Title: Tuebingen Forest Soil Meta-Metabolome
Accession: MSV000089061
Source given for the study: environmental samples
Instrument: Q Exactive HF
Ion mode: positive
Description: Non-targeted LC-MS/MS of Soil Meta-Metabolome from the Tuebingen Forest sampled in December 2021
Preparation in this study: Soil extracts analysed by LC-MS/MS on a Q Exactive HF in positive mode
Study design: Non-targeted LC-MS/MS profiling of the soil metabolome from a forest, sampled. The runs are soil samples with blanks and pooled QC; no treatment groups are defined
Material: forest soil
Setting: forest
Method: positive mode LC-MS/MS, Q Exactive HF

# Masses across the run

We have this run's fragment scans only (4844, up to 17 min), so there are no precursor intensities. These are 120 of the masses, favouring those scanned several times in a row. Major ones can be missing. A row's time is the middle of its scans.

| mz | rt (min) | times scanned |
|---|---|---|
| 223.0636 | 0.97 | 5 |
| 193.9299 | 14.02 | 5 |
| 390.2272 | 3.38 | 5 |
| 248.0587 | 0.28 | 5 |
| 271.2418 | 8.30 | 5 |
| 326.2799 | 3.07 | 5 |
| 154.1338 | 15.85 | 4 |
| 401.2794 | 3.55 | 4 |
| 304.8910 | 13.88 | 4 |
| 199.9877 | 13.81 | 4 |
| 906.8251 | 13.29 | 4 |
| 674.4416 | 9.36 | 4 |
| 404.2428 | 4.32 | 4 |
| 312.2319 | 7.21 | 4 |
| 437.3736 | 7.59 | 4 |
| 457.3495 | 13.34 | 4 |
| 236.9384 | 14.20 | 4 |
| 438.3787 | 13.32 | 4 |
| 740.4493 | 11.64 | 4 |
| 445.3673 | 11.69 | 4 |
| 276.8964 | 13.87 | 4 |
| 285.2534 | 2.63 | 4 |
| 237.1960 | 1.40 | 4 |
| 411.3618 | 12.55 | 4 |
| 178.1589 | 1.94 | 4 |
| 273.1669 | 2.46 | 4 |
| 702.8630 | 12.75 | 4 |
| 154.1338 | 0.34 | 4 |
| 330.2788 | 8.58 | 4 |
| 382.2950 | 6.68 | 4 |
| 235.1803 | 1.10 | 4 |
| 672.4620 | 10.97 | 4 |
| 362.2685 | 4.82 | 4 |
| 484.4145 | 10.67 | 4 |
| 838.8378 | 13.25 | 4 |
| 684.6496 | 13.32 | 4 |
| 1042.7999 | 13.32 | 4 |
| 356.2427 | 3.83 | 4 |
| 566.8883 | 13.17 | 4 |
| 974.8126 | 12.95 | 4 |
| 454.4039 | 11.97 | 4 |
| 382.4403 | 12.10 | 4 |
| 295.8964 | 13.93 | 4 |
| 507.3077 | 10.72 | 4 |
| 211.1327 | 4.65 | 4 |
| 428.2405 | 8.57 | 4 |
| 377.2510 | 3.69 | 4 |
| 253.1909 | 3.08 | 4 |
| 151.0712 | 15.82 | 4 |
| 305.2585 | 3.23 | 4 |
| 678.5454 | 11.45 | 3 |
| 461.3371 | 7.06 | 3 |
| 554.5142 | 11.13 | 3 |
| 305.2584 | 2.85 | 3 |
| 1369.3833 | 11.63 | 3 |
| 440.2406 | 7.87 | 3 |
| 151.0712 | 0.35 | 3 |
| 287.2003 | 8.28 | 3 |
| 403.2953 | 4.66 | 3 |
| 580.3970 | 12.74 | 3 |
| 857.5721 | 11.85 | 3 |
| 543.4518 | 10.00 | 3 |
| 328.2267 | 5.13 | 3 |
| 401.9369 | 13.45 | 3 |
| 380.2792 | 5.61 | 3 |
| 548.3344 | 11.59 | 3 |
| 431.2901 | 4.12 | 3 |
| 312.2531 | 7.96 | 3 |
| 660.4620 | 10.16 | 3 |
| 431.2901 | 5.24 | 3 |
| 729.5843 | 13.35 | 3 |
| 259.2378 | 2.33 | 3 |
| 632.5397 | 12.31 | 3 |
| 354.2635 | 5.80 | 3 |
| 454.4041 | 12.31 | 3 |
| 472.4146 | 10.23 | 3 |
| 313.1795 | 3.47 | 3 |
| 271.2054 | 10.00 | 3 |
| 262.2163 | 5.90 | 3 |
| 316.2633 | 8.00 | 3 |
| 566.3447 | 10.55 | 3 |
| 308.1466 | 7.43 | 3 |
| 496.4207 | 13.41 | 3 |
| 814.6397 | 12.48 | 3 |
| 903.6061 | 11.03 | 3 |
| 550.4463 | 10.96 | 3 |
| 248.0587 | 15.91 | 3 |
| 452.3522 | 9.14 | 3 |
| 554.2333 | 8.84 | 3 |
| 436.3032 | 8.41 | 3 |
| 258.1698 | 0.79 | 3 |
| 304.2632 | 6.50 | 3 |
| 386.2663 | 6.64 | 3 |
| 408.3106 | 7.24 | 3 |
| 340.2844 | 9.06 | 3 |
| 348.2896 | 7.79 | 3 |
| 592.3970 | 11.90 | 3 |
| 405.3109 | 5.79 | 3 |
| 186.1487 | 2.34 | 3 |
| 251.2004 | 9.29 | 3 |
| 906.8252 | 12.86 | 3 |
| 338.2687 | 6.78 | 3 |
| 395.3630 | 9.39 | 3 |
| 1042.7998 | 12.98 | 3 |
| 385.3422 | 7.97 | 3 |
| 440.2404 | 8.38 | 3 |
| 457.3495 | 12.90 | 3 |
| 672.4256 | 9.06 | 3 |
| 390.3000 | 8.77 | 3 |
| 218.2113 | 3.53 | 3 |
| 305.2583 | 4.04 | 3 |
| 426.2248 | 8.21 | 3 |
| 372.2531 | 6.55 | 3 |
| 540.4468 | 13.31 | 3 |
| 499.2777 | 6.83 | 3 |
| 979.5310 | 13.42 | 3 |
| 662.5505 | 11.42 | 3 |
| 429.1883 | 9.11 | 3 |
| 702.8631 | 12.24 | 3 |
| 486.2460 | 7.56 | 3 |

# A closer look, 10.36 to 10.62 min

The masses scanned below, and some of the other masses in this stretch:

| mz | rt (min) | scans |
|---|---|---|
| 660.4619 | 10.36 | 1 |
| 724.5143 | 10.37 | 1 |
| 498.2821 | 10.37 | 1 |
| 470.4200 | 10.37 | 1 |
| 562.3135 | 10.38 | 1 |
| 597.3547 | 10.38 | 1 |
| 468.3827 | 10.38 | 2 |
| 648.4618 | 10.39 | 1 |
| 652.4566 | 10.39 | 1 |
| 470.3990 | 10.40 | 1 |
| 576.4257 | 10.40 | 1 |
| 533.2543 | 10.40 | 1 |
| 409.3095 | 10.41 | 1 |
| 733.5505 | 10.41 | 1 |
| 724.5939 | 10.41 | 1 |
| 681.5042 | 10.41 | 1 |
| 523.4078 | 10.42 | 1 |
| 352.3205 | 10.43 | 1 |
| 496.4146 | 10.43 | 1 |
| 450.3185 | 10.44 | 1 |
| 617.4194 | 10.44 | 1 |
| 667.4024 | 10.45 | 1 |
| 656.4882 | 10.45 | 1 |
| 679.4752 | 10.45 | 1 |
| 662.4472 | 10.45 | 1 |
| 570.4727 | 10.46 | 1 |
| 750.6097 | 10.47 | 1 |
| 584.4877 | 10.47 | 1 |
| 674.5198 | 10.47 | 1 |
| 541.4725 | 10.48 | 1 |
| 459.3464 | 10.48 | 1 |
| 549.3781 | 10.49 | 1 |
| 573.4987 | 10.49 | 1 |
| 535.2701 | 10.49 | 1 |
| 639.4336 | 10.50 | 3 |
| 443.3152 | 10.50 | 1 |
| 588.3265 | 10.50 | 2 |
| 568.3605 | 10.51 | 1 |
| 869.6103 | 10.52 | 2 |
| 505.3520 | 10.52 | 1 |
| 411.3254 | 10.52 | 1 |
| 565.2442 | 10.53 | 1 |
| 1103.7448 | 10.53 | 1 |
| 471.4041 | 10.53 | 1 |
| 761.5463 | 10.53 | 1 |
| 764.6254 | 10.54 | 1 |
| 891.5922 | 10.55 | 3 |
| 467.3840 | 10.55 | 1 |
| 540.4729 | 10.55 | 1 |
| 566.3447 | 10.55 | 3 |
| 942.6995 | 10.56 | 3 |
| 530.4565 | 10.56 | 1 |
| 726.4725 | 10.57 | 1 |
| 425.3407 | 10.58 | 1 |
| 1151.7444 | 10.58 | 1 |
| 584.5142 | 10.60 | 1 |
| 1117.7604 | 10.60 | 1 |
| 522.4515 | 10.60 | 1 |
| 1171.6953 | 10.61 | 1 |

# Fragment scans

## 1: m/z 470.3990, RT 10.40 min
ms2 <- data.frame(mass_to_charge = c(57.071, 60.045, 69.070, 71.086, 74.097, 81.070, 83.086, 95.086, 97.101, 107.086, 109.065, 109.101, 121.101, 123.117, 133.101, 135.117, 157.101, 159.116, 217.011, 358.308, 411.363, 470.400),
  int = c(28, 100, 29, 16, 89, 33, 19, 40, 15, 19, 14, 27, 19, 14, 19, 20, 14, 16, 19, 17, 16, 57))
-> Small ions: 157.101 C12H13+, 109.101 C8H13+, 109.065 C7H9O+, 107.086 C8H11+, 97.101 C7H13+, 95.086 C7H11+, 81.070 C6H9+, 71.086 C5H11+. Formula: undetermined. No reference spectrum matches.

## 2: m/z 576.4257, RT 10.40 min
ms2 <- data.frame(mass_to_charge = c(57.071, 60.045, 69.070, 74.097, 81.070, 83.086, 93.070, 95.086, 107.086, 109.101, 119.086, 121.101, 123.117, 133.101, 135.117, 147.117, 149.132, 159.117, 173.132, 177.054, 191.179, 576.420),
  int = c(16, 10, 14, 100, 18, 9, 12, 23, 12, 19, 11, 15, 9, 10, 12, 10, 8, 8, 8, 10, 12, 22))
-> Tentative composition C34H58NO6+. (p = 0.81).
Fragment ions: 57.071 = C4H9+ | 60.045 = C2H6NO+ | 69.070 = C5H9+ | 74.097 = C4H12N+ | 81.070 = C6H9+ | 83.086 = C6H11+ | 93.070 = C7H9+ | 95.086 = C7H11+ | 107.086 = C8H11+ | 109.101 = C8H13+ | 119.086 = C9H11+ | 149.132 = C11H17+ | 177.054 = C10H9O3+ | 191.179 = C14H23+ | 576.420 = C34H58NO6+ precursor

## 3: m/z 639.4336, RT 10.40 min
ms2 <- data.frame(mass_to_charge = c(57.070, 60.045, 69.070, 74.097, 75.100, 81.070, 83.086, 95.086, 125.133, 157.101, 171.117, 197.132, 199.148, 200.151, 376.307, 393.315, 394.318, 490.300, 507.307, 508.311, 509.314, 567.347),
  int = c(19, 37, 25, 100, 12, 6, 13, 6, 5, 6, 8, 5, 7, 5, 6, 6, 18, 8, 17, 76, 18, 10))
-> Small ions: 171.117 C13H15+, 157.101 C12H13+, 95.086 C7H11+, 83.086 C6H11+, 81.070 C6H9+, 74.097 C4H12N+. Formula: undetermined. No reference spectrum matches.

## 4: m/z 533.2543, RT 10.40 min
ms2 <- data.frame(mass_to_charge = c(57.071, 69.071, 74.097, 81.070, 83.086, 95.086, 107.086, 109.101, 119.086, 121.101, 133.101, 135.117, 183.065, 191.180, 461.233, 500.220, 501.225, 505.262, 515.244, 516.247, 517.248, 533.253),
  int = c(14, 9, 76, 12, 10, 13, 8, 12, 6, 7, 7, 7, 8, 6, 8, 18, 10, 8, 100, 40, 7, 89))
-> Precursor loses H2O to 515.244. Small ions: 119.086 C9H11+, 109.101 C8H13+, 107.086 C8H11+, 95.086 C7H11+, 83.086 C6H11+, 81.070 C6H9+. Formula: undetermined. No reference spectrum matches.

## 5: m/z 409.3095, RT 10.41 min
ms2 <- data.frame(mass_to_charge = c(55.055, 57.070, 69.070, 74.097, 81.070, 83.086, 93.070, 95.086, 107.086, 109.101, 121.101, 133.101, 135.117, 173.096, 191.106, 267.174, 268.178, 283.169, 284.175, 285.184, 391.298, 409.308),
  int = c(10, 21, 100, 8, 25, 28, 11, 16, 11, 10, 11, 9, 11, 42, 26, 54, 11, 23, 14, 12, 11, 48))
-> Tentative composition C28H41O2+. (p = 0.59).
Fragment ions: 55.055 = C4H7+ | 57.070 = C4H9+ | 69.070 = C5H9+ | 81.070 = C6H9+ | 83.086 = C6H11+ | 93.070 = C7H9+ | 95.086 = C7H11+ | 107.086 = C8H11+ | 109.101 = C8H13+ | 173.096 = C12H13O+ | 191.106 = C12H15O2+ | 267.174 = C19H23O+ | 283.169 = C19H23O2+ | 409.308 = C28H41O2+ precursor

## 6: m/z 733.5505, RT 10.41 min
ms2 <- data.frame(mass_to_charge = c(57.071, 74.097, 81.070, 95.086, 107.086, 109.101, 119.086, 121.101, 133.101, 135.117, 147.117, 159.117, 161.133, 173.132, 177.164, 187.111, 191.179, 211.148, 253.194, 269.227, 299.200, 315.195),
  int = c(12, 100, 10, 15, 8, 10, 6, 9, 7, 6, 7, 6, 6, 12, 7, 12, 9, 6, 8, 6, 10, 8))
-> Small ions: 161.133 C12H17+, 119.086 C9H11+, 109.101 C8H13+, 107.086 C8H11+, 95.086 C7H11+, 81.070 C6H9+. Formula: undetermined. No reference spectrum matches.

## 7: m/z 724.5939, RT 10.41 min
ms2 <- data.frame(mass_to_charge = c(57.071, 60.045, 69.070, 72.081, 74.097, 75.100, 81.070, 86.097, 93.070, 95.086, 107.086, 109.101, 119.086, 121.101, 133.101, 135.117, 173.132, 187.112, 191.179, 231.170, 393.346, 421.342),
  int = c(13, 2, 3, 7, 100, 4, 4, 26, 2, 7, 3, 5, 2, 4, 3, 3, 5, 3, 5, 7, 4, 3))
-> Small ions: 95.086 C7H11+, 86.097 C5H12N+. Formula: undetermined. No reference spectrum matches.

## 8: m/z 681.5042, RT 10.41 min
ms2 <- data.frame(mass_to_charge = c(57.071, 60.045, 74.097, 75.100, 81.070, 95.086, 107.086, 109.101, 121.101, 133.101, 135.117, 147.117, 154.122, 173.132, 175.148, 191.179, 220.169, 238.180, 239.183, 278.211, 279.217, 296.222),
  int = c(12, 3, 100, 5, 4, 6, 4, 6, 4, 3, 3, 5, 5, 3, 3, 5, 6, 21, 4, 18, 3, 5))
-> Small ions: 109.101 C8H13+, 95.086 C7H11+, 74.097 C4H12N+. Tentative formulas, best first: C38H69N2O8+, score 0.30. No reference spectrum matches.

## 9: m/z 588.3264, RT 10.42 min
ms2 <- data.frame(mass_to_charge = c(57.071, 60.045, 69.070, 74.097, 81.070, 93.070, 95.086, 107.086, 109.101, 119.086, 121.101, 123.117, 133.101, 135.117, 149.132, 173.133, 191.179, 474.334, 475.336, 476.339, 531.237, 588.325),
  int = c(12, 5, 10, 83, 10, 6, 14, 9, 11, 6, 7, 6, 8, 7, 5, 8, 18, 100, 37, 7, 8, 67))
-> Small ions: 149.132 C11H17+, 119.086 C9H11+, 109.101 C8H13+, 107.086 C8H11+, 95.086 C7H11+. Formula: undetermined. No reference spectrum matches.

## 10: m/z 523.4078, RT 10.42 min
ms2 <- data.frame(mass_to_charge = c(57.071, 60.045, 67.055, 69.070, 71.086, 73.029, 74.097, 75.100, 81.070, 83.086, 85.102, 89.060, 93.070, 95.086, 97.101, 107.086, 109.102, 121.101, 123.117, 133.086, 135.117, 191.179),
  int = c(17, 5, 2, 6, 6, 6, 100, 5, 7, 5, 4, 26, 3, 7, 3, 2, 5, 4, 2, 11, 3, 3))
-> Small ions: 95.086 C7H11+, 89.060 C4H9O2+, 73.029 C3H5O2+. Formula: undetermined. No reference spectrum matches.

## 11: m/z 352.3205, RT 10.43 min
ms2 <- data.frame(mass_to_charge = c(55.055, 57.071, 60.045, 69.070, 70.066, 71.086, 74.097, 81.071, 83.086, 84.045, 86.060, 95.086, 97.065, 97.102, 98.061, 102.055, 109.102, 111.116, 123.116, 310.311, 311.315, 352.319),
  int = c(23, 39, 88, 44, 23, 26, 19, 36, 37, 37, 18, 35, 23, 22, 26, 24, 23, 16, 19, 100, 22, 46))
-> Ion formula C22H42NO2+; adduct and structure open. (p = 0.99).
Fragment ions: 55.055 = C4H7+ | 57.071 = C4H9+ | 60.045 = C2H6NO+ | 69.070 = C5H9+ | 70.066 = C4H8N+ | 71.086 = C5H11+ | 74.097 = C4H12N+ | 81.071 = C6H9+ | 83.086 = C6H11+ | 84.045 = C4H6NO+ | 86.060 = C4H8NO+ | 95.086 = C7H11+ | 97.065 = C6H9O+ | 97.102 = C7H13+ | 98.061 = C5H8NO+ | 102.055 = C4H8NO2+ | 109.102 = C8H13+ | 111.116 = C8H15+ | 310.311 = C20H40NO+ (C2H2O lost) | 352.319 = C22H42NO2+ precursor

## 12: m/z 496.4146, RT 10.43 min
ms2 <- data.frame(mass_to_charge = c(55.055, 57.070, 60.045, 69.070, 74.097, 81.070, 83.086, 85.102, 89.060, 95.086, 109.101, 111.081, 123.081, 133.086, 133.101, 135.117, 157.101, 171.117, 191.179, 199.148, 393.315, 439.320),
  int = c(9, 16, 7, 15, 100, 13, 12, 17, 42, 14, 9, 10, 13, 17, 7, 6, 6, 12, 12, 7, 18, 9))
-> Small ions: 171.117 C13H15+, 157.101 C12H13+, 123.081 C8H11O+, 111.081 C7H11O+, 109.101 C8H13+, 95.086 C7H11+, 89.060 C4H9O2+, 85.102 C6H13+, 83.086 C6H11+, 81.070 C6H9+. Formula: undetermined. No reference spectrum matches.

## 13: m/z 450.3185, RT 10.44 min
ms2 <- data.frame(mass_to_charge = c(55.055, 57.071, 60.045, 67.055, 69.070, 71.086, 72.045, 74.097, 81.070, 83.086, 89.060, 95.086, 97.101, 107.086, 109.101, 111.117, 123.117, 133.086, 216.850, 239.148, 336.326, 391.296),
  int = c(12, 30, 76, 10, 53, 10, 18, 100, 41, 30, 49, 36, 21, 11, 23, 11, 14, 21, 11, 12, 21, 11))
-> Small ions: 111.117 C8H15+, 109.101 C8H13+, 107.086 C8H11+, 97.101 C7H13+, 95.086 C7H11+, 89.060 C4H9O2+, 83.086 C6H11+, 81.070 C6H9+. Formula: undetermined. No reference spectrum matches.

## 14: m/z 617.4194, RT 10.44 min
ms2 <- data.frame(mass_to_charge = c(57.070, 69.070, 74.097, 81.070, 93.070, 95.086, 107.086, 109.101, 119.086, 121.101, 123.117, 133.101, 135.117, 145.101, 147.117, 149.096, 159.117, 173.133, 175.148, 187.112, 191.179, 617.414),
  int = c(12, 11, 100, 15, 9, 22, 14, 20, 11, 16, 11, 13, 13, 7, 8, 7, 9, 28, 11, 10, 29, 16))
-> Tentative composition C40H57O5+. This spectrum alone may not be enough to confirm it. (p = 0.57).
Fragment ions: 57.070 = C4H9+ | 69.070 = C5H9+ | 81.070 = C6H9+ | 93.070 = C7H9+ | 95.086 = C7H11+ | 107.086 = C8H11+ | 109.101 = C8H13+ | 119.086 = C9H11+ | 149.096 = C10H13O+ | 175.148 = C13H19+ | 187.112 = C13H15O+ | 191.179 = C14H23+ | 617.414 = C40H57O5+ precursor

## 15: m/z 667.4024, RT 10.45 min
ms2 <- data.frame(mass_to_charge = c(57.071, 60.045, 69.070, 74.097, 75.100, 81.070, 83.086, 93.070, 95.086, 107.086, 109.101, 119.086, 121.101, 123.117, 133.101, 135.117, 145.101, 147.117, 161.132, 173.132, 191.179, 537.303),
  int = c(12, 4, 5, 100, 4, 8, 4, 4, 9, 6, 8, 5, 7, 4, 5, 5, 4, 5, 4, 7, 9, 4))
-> Small ions: 109.101 C8H13+, 107.086 C8H11+, 95.086 C7H11+, 81.070 C6H9+. Formula: undetermined. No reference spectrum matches.

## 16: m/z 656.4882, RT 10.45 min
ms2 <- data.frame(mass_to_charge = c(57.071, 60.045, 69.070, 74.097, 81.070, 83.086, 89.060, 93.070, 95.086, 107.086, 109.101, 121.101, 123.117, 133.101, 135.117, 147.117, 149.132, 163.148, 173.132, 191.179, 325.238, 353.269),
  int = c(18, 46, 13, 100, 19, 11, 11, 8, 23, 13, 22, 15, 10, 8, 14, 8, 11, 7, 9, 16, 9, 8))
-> Ion formula C40H66NO6+; adduct and structure open. (p = 1.00). Likely class: Prenol lipids.
Fragment ions: 57.071 = C4H9+ | 69.070 = C5H9+ | 81.070 = C6H9+ | 83.086 = C6H11+ | 93.070 = C7H9+ | 95.086 = C7H11+ | 107.086 = C8H11+ | 109.101 = C8H13+ | 149.132 = C11H17+ | 163.148 = C12H19+ | 191.179 = C14H23+ | 325.238 = C19H33O4+ | 353.269 = C21H37O4+

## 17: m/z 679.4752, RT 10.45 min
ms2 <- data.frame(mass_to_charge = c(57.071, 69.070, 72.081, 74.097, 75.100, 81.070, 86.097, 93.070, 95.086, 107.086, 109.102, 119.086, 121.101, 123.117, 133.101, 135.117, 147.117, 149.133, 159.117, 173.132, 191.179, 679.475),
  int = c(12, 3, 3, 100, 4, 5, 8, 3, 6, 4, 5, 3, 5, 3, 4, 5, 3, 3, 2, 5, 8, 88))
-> Small ions: 109.102 C8H13+, 95.086 C7H11+, 86.097 C5H12N+. Formula: undetermined. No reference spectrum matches.

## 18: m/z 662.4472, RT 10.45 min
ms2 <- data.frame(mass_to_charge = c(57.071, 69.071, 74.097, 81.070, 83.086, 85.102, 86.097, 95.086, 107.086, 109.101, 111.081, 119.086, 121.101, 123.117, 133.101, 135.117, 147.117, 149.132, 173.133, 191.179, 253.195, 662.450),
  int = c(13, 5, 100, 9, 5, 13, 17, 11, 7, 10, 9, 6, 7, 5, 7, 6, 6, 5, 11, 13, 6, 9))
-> Small ions: 149.132 C11H17+, 119.086 C9H11+, 111.081 C7H11O+, 109.101 C8H13+, 107.086 C8H11+, 95.086 C7H11+, 86.097 C5H12N+, 85.102 C6H13+, 81.070 C6H9+. Formula: undetermined. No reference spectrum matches.

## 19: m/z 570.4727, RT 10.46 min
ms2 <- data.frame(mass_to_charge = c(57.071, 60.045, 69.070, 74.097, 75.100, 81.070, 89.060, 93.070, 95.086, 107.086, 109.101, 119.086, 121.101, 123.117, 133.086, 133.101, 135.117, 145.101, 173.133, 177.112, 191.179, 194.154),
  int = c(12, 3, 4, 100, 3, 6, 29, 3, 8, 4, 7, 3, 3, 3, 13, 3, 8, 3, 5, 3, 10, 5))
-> Tentative composition C33H64NO6+. This spectrum alone may not be enough to confirm it. (p = 0.66).
Fragment ions: 57.071 = C4H9+ | 74.097 = C4H12N+ | 81.070 = C6H9+ | 95.086 = C7H11+ | 109.101 = C8H13+ | 191.179 = C14H23+ | 194.154 = C12H20NO+
Structure candidates for C33H63NO6 [M+H]+, most likely first: 0.12 CC(C)CCCCCCCCCCC(CC(=O)NCC(=O)O)OC(=O)CC(O)CCCCCCCCCC(C)C (in silico) | 0.88 something else

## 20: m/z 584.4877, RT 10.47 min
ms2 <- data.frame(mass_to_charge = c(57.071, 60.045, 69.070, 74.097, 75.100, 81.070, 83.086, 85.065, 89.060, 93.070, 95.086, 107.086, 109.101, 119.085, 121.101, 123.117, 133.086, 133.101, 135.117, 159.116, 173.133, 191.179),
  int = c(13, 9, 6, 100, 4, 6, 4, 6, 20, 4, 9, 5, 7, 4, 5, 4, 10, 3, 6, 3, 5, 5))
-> Small ions: 109.101 C8H13+, 95.086 C7H11+, 89.060 C4H9O2+, 85.065 C5H9O+, 81.070 C6H9+. Formula: undetermined. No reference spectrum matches.

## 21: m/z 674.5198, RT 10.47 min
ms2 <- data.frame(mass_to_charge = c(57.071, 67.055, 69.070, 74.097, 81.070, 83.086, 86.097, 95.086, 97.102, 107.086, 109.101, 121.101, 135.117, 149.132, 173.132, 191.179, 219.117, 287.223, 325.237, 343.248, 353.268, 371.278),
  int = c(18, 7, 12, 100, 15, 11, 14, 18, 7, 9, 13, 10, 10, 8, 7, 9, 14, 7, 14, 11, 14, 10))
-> Small ions: 149.132 C11H17+, 109.101 C8H13+, 107.086 C8H11+, 97.102 C7H13+, 95.086 C7H11+, 83.086 C6H11+. Formula: undetermined. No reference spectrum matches.

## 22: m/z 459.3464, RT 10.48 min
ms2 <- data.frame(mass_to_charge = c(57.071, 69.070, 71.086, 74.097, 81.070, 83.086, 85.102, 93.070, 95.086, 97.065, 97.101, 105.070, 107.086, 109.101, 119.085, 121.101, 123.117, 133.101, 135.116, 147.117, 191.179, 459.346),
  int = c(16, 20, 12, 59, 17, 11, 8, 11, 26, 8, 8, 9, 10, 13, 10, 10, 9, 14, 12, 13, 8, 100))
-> Ion formula C29H47O4+; adduct and structure open. (p = 0.99).
Fragment ions: 57.071 = C4H9+ | 69.070 = C5H9+ | 71.086 = C5H11+ | 81.070 = C6H9+ | 83.086 = C6H11+ | 85.102 = C6H13+ | 93.070 = C7H9+ | 95.086 = C7H11+ | 97.065 = C6H9O+ | 97.101 = C7H13+ | 105.070 = C8H9+ | 107.086 = C8H11+ | 109.101 = C8H13+ | 119.085 = C9H11+ | 191.179 = C14H23+ | 459.346 = C29H47O4+ precursor

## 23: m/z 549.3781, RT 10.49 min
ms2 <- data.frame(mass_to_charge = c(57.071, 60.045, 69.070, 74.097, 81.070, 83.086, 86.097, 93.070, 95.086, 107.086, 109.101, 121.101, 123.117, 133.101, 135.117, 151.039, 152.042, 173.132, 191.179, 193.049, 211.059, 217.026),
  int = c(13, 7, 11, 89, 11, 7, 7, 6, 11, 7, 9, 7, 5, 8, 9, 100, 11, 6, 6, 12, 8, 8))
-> Tentative composition C32H53O7+. (p = 0.57).
Fragment ions: 57.071 = C4H9+ | 69.070 = C5H9+ | 81.070 = C6H9+ | 83.086 = C6H11+ | 93.070 = C7H9+ | 95.086 = C7H11+ | 107.086 = C8H11+ | 109.101 = C8H13+ | 151.039 = C8H7O3+ | 191.179 = C14H23+ | 193.049 = C10H9O4+ | 211.059 = C10H11O5+

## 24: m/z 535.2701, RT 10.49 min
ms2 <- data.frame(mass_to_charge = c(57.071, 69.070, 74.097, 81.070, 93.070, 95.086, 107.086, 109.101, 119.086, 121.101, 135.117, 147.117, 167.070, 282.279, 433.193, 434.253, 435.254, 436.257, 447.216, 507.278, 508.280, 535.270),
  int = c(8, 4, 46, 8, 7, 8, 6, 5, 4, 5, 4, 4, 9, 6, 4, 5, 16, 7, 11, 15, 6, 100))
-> Small ions: 167.070 C9H11O3+, 119.086 C9H11+, 109.101 C8H13+, 107.086 C8H11+, 95.086 C7H11+, 93.070 C7H9+. Formula: undetermined. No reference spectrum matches.

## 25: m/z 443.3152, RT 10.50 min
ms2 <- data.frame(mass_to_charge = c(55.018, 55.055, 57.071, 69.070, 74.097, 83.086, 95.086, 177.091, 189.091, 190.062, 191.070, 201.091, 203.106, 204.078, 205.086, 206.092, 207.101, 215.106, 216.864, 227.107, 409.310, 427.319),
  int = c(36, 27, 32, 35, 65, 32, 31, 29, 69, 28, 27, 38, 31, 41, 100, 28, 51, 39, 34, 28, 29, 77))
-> Tentative composition C28H43O4+. (p = 0.68).
Fragment ions: 55.018 = C3H3O+ | 55.055 = C4H7+ | 57.071 = C4H9+ | 69.070 = C5H9+ | 83.086 = C6H11+ | 95.086 = C7H11+ | 177.091 = C11H13O2+ | 189.091 = C12H13O2+ | 190.062 = C11H10O3+• | 191.070 = C11H11O3+ | 201.091 = C13H13O2+ | 203.106 = C13H15O2+ | 204.078 = C12H12O3+• | 205.086 = C12H13O3+ | 207.101 = C12H15O3+ | 215.106 = C14H15O2+ | 227.107 = C15H15O2+

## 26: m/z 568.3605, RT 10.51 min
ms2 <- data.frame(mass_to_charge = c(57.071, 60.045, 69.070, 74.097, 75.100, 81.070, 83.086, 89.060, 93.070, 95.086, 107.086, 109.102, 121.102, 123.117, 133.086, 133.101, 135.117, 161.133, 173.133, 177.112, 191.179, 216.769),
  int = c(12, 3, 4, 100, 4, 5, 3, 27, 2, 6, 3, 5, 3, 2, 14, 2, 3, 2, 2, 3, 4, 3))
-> Tentative composition C32H51NNaO6+. Another ion of the same compound would help confirm this. (p = 0.65).
Fragment ions: 57.071 = C4H9+ | 69.070 = C5H9+ | 74.097 = C4H12N+ | 81.070 = C6H9+ | 95.086 = C7H11+ | 109.102 = C8H13+ | 191.179 = C14H23+

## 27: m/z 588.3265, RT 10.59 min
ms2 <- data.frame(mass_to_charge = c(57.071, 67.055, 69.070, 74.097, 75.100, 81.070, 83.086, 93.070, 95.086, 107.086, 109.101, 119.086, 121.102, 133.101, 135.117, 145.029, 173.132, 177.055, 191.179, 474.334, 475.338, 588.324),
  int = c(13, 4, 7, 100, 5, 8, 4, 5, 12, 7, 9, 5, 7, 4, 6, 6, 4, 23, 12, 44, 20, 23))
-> Small ions: 119.086 C9H11+, 109.101 C8H13+, 107.086 C8H11+, 95.086 C7H11+, 93.070 C7H9+, 81.070 C6H9+, 69.070 C5H9+. Formula: undetermined. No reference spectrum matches.

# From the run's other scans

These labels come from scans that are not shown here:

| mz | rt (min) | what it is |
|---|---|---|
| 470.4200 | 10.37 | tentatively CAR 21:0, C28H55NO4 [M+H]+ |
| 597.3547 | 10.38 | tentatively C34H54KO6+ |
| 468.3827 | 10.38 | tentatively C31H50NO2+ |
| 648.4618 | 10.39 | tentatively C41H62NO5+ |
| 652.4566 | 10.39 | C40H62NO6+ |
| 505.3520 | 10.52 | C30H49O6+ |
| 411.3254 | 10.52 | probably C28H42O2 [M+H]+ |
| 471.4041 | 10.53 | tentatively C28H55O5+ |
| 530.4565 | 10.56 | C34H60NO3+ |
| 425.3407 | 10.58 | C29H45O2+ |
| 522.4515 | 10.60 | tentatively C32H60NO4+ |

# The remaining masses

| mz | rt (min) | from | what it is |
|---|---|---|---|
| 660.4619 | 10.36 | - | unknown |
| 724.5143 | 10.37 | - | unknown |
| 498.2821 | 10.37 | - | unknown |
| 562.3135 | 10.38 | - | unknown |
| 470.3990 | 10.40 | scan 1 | unknown |
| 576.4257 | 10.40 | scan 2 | tentatively C34H58NO6+ |
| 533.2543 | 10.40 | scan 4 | unknown |
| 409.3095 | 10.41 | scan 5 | tentatively C28H41O2+ |
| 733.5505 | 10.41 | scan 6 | unknown |
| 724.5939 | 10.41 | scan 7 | unknown |
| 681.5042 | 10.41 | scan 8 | unknown |
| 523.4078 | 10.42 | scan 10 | unknown |
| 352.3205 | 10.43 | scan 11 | C22H42NO2+ |
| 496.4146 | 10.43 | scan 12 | unknown |
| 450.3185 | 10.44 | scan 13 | unknown |
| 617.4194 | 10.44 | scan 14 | tentatively C40H57O5+ |
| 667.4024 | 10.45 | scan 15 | unknown |
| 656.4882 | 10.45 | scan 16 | C40H66NO6+ |
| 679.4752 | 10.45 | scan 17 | unknown |
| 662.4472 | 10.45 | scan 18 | unknown |
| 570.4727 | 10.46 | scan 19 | tentatively C33H64NO6+ |
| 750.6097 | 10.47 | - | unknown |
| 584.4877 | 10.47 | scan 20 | unknown |
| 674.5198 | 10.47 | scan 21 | unknown |
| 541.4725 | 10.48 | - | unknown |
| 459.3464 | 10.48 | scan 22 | C29H47O4+ |
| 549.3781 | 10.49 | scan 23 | tentatively C32H53O7+ |
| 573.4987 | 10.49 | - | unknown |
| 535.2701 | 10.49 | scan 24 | unknown |
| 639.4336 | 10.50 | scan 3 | unknown |
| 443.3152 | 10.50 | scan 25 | tentatively C28H43O4+ |
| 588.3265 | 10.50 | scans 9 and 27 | unknown |
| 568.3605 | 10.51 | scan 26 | tentatively C32H51NNaO6+ |
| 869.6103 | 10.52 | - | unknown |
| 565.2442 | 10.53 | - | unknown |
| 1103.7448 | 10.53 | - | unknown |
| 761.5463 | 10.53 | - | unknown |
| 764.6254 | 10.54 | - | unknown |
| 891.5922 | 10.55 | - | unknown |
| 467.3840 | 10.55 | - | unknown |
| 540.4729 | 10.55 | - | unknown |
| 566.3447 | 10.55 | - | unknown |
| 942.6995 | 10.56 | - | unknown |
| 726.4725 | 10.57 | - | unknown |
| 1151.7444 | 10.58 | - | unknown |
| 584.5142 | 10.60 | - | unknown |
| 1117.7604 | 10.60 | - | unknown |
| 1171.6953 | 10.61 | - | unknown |